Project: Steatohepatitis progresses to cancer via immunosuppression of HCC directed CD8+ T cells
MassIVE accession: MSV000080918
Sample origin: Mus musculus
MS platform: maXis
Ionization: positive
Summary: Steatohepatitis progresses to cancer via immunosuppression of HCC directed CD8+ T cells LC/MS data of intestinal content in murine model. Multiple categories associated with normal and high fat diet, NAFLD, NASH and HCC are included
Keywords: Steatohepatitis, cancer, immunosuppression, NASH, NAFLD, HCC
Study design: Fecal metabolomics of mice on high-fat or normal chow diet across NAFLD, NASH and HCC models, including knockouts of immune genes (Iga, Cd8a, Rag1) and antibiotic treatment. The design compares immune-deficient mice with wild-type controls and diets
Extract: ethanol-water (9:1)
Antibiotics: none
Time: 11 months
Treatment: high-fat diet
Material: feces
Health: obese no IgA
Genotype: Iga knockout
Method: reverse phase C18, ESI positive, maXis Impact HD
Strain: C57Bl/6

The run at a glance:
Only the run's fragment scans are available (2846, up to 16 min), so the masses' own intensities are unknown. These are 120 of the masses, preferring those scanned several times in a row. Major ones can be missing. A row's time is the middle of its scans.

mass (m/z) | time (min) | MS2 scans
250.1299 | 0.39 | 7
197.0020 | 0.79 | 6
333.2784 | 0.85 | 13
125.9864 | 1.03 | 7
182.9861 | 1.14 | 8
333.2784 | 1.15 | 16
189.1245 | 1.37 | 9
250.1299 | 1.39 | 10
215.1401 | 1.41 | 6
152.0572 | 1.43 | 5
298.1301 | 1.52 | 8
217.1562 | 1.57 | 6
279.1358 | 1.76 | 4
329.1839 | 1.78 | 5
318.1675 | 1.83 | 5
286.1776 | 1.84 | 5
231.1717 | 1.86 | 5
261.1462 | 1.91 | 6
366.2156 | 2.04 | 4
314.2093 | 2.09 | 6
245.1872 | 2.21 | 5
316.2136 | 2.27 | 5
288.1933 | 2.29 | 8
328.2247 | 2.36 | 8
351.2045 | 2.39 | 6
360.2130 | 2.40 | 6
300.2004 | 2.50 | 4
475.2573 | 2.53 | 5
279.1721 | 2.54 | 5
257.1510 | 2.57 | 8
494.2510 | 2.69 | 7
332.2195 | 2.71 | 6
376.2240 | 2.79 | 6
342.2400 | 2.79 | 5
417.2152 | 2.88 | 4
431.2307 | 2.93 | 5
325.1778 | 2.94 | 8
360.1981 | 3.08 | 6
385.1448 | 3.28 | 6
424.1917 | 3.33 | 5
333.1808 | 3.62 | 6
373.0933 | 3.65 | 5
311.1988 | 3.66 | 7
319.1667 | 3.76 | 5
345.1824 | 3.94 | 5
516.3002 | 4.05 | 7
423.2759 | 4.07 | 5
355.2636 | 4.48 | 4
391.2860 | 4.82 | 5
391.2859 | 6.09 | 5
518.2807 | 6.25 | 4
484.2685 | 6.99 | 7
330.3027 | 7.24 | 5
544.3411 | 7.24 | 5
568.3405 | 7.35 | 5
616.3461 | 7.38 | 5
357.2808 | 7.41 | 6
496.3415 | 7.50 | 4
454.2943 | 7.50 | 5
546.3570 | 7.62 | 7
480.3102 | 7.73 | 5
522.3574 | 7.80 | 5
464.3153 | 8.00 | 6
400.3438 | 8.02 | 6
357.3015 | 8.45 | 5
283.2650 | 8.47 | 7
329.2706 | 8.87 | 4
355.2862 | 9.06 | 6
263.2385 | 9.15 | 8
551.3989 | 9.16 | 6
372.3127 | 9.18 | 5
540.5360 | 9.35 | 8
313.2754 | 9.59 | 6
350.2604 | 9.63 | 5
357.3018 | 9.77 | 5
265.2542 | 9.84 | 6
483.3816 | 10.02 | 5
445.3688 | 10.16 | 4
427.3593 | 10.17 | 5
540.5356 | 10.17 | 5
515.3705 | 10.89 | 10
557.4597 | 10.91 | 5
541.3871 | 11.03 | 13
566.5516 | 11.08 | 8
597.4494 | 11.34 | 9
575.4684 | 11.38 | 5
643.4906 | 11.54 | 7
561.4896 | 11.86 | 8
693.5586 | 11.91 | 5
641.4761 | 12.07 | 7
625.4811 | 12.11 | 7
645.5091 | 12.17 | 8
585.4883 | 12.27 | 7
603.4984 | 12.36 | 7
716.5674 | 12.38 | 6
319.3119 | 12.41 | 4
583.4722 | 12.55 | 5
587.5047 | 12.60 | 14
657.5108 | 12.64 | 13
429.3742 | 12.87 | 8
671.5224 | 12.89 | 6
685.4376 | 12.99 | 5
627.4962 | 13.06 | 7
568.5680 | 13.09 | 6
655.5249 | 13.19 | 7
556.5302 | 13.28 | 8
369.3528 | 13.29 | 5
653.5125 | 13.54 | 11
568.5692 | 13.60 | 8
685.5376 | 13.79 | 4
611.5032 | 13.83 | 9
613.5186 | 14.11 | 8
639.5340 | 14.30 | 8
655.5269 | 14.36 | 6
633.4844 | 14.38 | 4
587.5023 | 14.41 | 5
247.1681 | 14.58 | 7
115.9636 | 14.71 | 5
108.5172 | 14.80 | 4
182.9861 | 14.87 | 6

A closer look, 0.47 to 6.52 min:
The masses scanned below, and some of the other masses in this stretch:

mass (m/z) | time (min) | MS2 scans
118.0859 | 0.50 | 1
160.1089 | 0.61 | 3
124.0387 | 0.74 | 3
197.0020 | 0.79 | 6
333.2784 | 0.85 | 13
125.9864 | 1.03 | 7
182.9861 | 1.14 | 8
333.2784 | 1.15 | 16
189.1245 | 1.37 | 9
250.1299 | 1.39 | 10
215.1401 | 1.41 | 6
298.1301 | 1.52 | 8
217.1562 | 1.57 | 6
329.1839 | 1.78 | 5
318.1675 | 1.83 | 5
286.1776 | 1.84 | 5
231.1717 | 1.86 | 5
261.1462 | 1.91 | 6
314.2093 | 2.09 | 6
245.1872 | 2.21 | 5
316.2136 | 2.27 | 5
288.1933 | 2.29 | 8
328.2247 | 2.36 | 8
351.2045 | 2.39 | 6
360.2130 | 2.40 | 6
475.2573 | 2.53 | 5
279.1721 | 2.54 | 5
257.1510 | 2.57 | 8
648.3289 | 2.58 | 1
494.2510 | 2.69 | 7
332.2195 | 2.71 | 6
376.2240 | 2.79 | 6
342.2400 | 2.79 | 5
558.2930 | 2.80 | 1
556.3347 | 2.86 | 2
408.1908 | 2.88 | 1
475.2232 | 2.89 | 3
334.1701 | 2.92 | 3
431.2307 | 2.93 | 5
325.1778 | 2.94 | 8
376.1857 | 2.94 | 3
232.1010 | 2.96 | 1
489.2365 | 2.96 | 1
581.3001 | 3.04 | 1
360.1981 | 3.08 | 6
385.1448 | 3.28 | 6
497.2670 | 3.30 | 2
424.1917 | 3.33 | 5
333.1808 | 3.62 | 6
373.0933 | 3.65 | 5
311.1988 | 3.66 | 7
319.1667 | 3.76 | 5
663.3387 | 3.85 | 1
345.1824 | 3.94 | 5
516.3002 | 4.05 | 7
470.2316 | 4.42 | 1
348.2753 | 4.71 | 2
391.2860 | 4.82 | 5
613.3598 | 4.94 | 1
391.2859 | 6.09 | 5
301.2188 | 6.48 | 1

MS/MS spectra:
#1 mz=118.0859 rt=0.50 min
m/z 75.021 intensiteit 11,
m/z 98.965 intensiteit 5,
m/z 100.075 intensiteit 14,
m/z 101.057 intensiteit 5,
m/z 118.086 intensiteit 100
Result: Ion formula C5H12NO2+; adduct and structure open. A better scan would help confirm this.

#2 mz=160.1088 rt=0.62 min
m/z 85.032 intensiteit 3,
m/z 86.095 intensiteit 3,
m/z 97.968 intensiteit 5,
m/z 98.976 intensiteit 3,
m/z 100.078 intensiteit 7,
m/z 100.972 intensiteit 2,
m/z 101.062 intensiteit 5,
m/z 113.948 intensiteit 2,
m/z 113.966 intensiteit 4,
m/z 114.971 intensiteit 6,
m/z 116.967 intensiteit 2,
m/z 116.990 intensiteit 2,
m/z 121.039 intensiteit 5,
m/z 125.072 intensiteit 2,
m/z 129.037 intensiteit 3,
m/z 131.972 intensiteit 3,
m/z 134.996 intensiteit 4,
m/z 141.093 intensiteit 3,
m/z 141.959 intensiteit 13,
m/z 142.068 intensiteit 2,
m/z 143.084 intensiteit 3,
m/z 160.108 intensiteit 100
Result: Best ion formula, uncertain: C6H14N3O2+. This spectrum alone may not be enough to confirm it.

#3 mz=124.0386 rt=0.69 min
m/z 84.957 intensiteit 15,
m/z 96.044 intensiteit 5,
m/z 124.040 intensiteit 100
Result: Best ion formula, uncertain: C6H6NO2+. A better scan would help confirm this.

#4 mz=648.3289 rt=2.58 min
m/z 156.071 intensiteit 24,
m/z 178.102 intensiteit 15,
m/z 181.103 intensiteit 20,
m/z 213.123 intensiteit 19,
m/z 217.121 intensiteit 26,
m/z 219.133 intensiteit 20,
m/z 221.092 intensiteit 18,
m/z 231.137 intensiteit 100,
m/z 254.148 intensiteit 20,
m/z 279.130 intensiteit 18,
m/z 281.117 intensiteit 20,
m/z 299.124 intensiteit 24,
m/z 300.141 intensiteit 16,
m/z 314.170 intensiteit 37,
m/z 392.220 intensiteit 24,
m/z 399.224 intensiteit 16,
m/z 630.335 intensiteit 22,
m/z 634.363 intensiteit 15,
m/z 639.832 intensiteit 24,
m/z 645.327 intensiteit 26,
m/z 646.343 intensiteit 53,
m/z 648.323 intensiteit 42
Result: Unknown.

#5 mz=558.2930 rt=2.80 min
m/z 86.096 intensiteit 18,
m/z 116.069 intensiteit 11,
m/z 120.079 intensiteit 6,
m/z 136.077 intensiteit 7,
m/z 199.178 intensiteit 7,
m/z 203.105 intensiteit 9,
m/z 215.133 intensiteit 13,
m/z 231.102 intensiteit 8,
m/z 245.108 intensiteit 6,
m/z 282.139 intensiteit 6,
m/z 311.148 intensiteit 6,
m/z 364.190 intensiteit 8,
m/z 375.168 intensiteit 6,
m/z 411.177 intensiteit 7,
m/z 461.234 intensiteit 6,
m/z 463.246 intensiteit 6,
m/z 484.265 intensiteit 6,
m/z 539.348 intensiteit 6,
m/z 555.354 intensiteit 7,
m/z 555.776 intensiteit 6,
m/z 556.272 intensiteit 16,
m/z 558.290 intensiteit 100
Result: Low-mass fragments fit 86.096 C5H12N+.

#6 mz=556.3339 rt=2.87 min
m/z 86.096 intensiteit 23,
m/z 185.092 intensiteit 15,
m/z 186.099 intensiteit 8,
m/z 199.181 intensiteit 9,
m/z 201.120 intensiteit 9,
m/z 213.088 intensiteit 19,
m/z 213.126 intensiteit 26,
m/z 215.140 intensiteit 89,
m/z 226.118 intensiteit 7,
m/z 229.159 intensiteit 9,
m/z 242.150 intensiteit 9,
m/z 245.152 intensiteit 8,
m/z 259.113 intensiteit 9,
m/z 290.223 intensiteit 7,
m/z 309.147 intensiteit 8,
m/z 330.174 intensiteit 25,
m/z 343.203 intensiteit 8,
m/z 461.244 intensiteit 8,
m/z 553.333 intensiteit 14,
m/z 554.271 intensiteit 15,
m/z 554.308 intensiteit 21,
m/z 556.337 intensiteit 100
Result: Ion C26H46N5O8+, likely [M+H]+ of C26H45N5O8; structure open. Likely class: Polypeptides. A better scan would help confirm this.
Peak formulas, by exact mass:
  86.096 C5H12N+
  185.092 C8H13N2O3+
  186.099 C6H12N5O2+
  199.181 C11H23N2O+
  213.088 C9H13N2O4+
  215.140 C10H19N2O3+
  226.118 C10H16N3O3+
  229.159 C16H21O+
  242.150 C11H20N3O3+
  245.152 C11H21N2O4+
  290.223 C17H28N3O+
  309.147 C15H21N2O5+
  556.337 C26H46N5O8+ precursor
Ranked candidates for C26H45N5O8 [M+H]+:
  CCC(C)C(N)C(=O)NC(C(=O)NC(CC(=O)O)C(=O)N1CCCC1C(=O)NC(C(=O)O)C(C)C)C(C)CC (in silico), p=6%
  CCC(C)C(NC(=O)C(N)CC(C)C)C(=O)NC(CC(=O)O)C(=O)N1CCCC1C(=O)NC(C(=O)O)C(C)C (in silico), p=4%
  CC(C)CC(N)C(=O)NC(CC(C)C)C(=O)NC(CC(=O)O)C(=O)N1CCCC1C(=O)NC(C(=O)O)C(C)C (in silico), p=3%
  none of these, p=87%

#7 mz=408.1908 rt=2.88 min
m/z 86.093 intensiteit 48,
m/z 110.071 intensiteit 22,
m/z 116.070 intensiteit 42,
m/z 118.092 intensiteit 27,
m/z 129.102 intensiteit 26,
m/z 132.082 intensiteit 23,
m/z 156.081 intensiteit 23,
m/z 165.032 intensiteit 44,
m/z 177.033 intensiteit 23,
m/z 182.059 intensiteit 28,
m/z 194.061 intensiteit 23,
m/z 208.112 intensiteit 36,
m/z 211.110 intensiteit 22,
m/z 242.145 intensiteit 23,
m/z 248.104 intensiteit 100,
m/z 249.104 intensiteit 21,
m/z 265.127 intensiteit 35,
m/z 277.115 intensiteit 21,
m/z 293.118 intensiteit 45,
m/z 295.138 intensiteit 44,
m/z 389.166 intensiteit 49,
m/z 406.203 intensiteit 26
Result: Low-mass fragments fit 156.081 C11H10N+, 132.082 C9H10N+, 116.070 C5H10NO2+.

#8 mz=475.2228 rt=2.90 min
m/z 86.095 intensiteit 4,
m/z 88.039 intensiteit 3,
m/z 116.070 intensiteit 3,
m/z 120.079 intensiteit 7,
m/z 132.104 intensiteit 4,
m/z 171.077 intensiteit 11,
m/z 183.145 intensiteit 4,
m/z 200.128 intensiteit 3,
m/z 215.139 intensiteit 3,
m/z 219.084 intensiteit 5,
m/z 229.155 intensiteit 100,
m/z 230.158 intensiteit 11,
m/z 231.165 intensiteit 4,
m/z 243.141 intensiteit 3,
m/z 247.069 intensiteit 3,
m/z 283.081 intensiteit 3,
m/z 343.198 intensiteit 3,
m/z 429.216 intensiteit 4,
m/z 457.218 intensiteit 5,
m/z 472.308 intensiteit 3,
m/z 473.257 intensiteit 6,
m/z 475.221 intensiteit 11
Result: Ion C20H35N4O7S+, likely [M+H]+ of C20H34N4O7S; structure open.
Peak formulas, by exact mass:
  171.077 C7H11N2O3+
  219.084 C13H15OS+
  229.155 C11H21N2O3+
  475.221 C20H35N4O7S+ precursor
Ranked candidates for C20H34N4O7S [M+H]+:
  CCC(C)C(NC(=O)C1CCCN1C(=O)C(CCSC)NC(=O)C(N)CC(=O)O)C(=O)O (in silico), p=9%
  CSCCC(NC(=O)C(N)CC(=O)O)C(=O)N1CCCC1C(=O)NC(CC(C)C)C(=O)O (in silico), p=4%
  none of these, p=87%

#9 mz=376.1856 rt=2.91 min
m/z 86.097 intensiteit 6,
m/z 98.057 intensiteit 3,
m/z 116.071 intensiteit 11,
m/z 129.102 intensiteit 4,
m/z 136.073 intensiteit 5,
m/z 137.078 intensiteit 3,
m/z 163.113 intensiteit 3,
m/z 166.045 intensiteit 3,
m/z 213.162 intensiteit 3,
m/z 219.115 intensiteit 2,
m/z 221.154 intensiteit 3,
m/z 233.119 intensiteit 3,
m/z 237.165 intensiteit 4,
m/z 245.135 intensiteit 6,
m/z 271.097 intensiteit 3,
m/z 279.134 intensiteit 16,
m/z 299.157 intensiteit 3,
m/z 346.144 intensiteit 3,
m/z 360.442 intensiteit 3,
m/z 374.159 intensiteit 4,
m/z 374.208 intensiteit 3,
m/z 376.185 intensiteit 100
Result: Ion C19H26N3O5+, likely [M+H]+ of C19H25N3O5; structure open. A better scan would help confirm this.
Peak formulas, by exact mass:
  86.097 C5H12N+
  116.071 C5H10NO2+
  129.102 C6H13N2O+
  166.045 C3H8N3O5+
  219.115 C12H15N2O2+
  221.154 C14H21O2+
  233.119 C14H17O3+
  237.165 C18H21+
  271.097 C16H15O4+
  279.134 C14H19N2O4+ loss of C5H7NO
  376.185 C19H26N3O5+ precursor

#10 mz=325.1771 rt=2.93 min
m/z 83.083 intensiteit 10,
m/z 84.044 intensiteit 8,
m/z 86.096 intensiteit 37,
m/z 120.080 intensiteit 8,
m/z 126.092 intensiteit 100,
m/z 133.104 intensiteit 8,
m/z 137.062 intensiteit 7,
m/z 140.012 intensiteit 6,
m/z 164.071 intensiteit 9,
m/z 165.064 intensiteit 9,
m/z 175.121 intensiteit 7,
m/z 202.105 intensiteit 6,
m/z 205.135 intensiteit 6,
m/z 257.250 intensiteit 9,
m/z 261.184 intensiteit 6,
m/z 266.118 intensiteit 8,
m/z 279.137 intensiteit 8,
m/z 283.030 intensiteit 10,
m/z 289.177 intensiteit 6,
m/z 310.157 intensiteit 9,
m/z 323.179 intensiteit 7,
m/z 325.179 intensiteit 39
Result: Best ion formula, uncertain: C16H25N2O5+. A better scan would help confirm this.
Peak formulas, by exact mass:
  84.044 C4H6NO+
  86.096 C5H12N+
  120.080 C8H10N+
  126.092 C7H12NO+
  164.071 C9H10NO2+
  205.135 C12H17N2O+
  325.179 C16H25N2O5+ precursor

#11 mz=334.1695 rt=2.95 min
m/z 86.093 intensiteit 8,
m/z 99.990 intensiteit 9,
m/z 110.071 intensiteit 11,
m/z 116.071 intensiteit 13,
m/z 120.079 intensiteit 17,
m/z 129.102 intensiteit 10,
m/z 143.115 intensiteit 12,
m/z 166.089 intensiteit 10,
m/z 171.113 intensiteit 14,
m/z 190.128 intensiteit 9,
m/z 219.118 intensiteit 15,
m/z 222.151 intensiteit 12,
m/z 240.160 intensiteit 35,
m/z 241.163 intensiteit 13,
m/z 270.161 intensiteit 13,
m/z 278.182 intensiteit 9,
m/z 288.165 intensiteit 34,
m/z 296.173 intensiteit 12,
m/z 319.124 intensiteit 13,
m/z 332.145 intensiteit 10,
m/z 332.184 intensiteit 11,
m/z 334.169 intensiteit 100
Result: Ion formula C15H28NO5S+; adduct and structure open. A better scan would help confirm this.

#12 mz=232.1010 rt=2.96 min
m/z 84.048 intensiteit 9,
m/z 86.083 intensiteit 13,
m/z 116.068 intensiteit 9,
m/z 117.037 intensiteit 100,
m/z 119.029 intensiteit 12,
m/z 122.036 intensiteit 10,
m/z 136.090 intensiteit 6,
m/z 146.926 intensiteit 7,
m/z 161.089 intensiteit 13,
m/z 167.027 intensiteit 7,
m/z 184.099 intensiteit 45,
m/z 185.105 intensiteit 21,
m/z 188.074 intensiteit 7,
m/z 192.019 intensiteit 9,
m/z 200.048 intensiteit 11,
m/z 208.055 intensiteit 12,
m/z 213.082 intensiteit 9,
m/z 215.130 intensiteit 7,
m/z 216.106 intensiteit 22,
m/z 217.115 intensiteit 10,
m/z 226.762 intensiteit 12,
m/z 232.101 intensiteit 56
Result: Ion formula C10H18NO3S+; adduct and structure open. A better scan would help confirm this.

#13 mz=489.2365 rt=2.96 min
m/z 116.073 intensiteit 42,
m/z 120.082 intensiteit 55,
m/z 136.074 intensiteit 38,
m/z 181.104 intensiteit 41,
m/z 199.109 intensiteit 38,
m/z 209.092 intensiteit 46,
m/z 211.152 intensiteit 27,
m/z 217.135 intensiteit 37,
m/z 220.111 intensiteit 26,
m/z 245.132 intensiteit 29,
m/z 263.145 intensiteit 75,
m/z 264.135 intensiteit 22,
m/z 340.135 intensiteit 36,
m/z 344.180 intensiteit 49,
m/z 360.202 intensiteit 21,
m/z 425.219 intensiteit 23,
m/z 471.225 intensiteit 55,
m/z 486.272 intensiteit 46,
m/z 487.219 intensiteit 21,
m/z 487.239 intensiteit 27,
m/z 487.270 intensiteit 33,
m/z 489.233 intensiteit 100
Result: Best ion formula, uncertain: C24H33N4O7+.
Peak formulas, by exact mass:
  120.082 C8H10N+
  199.109 C9H15N2O3+
  209.092 C10H13N2O3+
  217.135 C13H17N2O+
  220.111 C16H14N+
  245.132 C19H17+
  263.145 C19H19O+
  264.135 C13H18N3O3+
  340.135 C23H18NO2+
  344.180 C15H26N3O6+
  425.219 C23H29N4O4+ loss of CH2O2 + H2O
  471.225 C24H31N4O6+ loss of H2O
  489.233 C24H33N4O7+ precursor

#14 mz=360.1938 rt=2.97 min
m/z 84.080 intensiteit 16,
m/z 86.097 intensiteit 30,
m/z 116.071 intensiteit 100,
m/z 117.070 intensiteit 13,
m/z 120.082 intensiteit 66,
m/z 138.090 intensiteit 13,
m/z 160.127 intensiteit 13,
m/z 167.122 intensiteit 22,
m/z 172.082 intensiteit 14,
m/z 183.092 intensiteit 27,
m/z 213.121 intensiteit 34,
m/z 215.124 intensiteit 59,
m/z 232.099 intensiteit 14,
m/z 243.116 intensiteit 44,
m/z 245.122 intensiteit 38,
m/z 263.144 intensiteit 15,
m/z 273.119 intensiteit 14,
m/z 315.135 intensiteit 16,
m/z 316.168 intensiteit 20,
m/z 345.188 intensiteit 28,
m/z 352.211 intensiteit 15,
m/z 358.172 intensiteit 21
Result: Best ion formula, uncertain: C16H30N3O4S+. A better scan would help confirm this.
Peak formulas, by exact mass:
  84.080 C5H10N+
  86.097 C5H12N+
  116.071 C5H10NO2+
  117.070 C9H9+
  120.082 C8H10N+
  183.092 C12H11N2+
  232.099 C10H18NO3S+
  243.116 C11H19N2O2S+
  245.122 C12H21O3S+
  263.144 C11H23N2O3S+ loss of C5H7NO
  315.135 C14H23N2O4S+ loss of C2H7N
  316.168 C14H26N3O3S+ loss of C2H4O
Ranked candidates for C16H29N3O4S [M+H]+:
  Met-Pro-Ile, CCC(C)C(NC(=O)C1CCCN1C(=O)C(N)CCSC)C(=O)O, p=24%
  Met-Pro-Leu, CSCCC(N)C(=O)N1CCCC1C(=O)NC(CC(C)C)C(=O)O, p=5%
  none of these, p=71%

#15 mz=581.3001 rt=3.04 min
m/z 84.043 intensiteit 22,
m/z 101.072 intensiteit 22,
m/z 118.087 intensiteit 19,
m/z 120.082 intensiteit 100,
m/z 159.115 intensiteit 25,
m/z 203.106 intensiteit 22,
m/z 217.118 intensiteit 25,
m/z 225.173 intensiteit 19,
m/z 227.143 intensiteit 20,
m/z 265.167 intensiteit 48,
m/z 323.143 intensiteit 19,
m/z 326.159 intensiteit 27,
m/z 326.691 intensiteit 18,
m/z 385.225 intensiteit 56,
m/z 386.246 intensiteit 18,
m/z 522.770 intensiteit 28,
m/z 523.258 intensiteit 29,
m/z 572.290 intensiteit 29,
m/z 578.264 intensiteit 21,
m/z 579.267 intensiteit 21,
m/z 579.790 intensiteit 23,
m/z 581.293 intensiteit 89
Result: Low-mass fragments fit 120.082 C8H10N+, 118.087 C5H12NO2+, 101.072 C4H9N2O+.

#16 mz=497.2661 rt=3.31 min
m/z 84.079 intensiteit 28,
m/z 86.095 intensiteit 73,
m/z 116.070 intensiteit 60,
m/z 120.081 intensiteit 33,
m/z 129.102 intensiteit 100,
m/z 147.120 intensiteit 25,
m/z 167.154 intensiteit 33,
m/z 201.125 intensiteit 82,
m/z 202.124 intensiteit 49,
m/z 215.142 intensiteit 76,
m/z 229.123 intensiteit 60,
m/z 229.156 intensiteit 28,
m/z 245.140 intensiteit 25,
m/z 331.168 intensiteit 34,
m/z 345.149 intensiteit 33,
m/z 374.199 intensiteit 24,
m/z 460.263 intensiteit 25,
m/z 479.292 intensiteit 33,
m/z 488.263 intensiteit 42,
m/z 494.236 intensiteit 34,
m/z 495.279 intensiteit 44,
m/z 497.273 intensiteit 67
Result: Low-mass fragments fit 167.154 C10H19N2+, 120.081 C8H10N+, 116.070 C5H10NO2+.

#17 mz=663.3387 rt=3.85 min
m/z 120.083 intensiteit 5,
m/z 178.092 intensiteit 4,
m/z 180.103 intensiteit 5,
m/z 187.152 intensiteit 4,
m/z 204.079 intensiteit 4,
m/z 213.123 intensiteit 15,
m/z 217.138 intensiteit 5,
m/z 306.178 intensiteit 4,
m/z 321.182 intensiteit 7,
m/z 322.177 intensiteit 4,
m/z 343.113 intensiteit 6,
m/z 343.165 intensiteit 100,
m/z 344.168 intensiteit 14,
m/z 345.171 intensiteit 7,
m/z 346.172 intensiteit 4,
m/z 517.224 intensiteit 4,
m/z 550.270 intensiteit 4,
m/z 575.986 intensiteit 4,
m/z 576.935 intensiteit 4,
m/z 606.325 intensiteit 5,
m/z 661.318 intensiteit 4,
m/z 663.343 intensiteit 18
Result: Ion C34H48N4NaO8+, likely [2M+Na]+ of C17H24N2O4; structure open. This ion alone may not settle the call.
Peak formulas, by exact mass:
  180.103 C10H14NO2+
  213.123 C10H17N2O3+
  306.178 C14H25N3NaO3+
  663.343 C34H48N4NaO8+ precursor

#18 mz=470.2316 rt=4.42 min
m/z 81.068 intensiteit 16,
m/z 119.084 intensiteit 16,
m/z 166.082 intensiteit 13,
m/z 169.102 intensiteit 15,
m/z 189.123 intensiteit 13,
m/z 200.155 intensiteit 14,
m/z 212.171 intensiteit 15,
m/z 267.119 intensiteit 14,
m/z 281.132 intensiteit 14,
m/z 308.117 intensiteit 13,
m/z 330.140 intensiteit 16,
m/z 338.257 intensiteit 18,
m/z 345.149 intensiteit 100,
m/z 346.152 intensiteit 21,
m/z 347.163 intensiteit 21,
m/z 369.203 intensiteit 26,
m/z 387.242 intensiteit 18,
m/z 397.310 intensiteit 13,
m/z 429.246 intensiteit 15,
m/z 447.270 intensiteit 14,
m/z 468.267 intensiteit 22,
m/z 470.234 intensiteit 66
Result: Low-mass fragments fit 169.102 C13H13+.

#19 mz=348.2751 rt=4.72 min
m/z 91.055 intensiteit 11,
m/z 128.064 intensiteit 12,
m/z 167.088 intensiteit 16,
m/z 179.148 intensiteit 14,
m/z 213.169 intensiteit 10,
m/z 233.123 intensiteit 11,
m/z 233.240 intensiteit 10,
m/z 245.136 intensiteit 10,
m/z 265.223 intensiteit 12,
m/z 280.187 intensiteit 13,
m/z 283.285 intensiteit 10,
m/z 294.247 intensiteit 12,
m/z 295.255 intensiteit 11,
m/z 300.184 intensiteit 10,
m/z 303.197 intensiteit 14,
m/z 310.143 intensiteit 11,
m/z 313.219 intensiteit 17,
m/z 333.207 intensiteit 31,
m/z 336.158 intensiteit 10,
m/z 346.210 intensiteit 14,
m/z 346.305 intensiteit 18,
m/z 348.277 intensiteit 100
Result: Best ion formula, uncertain: C18H38NO5+. A better scan would help confirm this.

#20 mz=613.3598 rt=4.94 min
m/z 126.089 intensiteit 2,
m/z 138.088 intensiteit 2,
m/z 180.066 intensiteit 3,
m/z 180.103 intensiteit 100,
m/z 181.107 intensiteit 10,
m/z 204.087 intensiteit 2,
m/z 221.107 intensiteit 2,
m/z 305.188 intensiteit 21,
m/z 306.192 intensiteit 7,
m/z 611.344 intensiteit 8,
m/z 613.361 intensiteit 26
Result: Best ion formula, uncertain: C33H49N4O7+.
Peak formulas, by exact mass:
  180.103 C10H14NO2+
  613.361 C33H49N4O7+ precursor

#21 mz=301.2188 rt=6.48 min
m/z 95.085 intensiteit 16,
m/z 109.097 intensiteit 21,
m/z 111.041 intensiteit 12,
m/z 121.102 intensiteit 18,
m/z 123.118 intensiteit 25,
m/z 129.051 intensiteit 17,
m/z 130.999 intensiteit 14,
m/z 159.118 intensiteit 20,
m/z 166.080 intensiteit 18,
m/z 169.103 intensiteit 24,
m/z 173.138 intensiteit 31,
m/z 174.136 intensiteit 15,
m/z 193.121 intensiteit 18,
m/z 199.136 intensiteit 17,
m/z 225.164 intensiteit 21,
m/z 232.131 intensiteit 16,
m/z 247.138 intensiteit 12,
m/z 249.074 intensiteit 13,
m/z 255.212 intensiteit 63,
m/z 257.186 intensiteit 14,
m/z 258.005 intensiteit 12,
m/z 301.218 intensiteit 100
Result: Best ion formula, uncertain: C20H29O2+.

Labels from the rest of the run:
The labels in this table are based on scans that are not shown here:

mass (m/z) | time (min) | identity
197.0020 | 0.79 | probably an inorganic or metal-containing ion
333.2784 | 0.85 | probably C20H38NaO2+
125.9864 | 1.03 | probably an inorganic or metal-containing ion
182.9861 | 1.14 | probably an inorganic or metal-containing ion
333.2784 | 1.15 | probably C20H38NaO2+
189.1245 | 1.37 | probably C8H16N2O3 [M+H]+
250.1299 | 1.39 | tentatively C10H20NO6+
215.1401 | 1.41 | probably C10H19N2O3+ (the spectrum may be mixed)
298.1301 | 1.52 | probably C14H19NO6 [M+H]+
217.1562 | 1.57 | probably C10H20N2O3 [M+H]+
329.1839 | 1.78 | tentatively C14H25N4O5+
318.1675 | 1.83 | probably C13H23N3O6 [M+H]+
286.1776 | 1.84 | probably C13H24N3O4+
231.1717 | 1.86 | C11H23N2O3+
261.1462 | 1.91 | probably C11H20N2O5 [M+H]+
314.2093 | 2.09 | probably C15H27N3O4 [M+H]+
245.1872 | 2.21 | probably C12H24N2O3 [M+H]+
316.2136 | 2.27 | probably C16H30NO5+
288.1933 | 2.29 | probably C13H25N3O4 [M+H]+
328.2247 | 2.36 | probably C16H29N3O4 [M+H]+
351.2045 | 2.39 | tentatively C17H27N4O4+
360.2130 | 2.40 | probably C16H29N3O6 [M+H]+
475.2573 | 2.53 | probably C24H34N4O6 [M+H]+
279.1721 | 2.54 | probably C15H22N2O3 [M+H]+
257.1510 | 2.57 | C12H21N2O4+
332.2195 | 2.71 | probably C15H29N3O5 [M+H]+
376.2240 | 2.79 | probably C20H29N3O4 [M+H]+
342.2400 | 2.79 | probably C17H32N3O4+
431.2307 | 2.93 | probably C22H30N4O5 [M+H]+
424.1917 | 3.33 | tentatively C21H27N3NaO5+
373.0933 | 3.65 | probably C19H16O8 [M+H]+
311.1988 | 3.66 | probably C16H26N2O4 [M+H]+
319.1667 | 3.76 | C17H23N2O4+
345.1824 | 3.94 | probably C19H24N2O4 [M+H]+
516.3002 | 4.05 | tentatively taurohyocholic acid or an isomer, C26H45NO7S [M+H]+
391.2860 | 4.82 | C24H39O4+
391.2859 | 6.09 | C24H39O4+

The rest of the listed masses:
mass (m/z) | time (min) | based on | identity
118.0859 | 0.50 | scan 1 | probably C5H12NO2+
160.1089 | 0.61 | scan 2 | tentatively C6H14N3O2+
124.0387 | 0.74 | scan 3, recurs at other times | tentatively C6H6NO2+ (perhaps background, or a peak's tail)
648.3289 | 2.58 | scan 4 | unknown
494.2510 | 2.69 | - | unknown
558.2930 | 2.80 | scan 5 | unknown
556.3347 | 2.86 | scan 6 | probably C26H45N5O8 [M+H]+
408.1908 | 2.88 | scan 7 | unknown
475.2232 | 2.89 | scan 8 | probably C20H34N4O7S [M+H]+
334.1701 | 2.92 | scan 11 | probably C15H28NO5S+
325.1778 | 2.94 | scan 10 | tentatively C16H25N2O5+
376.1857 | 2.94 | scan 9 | probably C19H25N3O5 [M+H]+
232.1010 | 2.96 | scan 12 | probably C10H18NO3S+
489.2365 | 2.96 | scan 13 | tentatively C24H33N4O7+
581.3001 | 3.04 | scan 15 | unknown
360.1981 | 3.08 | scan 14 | tentatively C16H30N3O4S+
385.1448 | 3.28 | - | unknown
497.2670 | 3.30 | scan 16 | unknown
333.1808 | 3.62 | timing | probably [M+Na]+ of the molecule that gives 311.1988 (C16H26N2O4)
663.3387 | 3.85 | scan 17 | probably C17H24N2O4 [2M+Na]+
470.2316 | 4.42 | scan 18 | unknown
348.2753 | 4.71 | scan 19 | tentatively C18H38NO5+
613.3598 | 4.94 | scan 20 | tentatively C33H49N4O7+
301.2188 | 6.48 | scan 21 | tentatively C20H29O2+

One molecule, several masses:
- At 3.66 min, 2 masses probably come from one molecule, C16H26N2O4: 311.1988 [M+H]+ and 333.1808 [M+Na]+.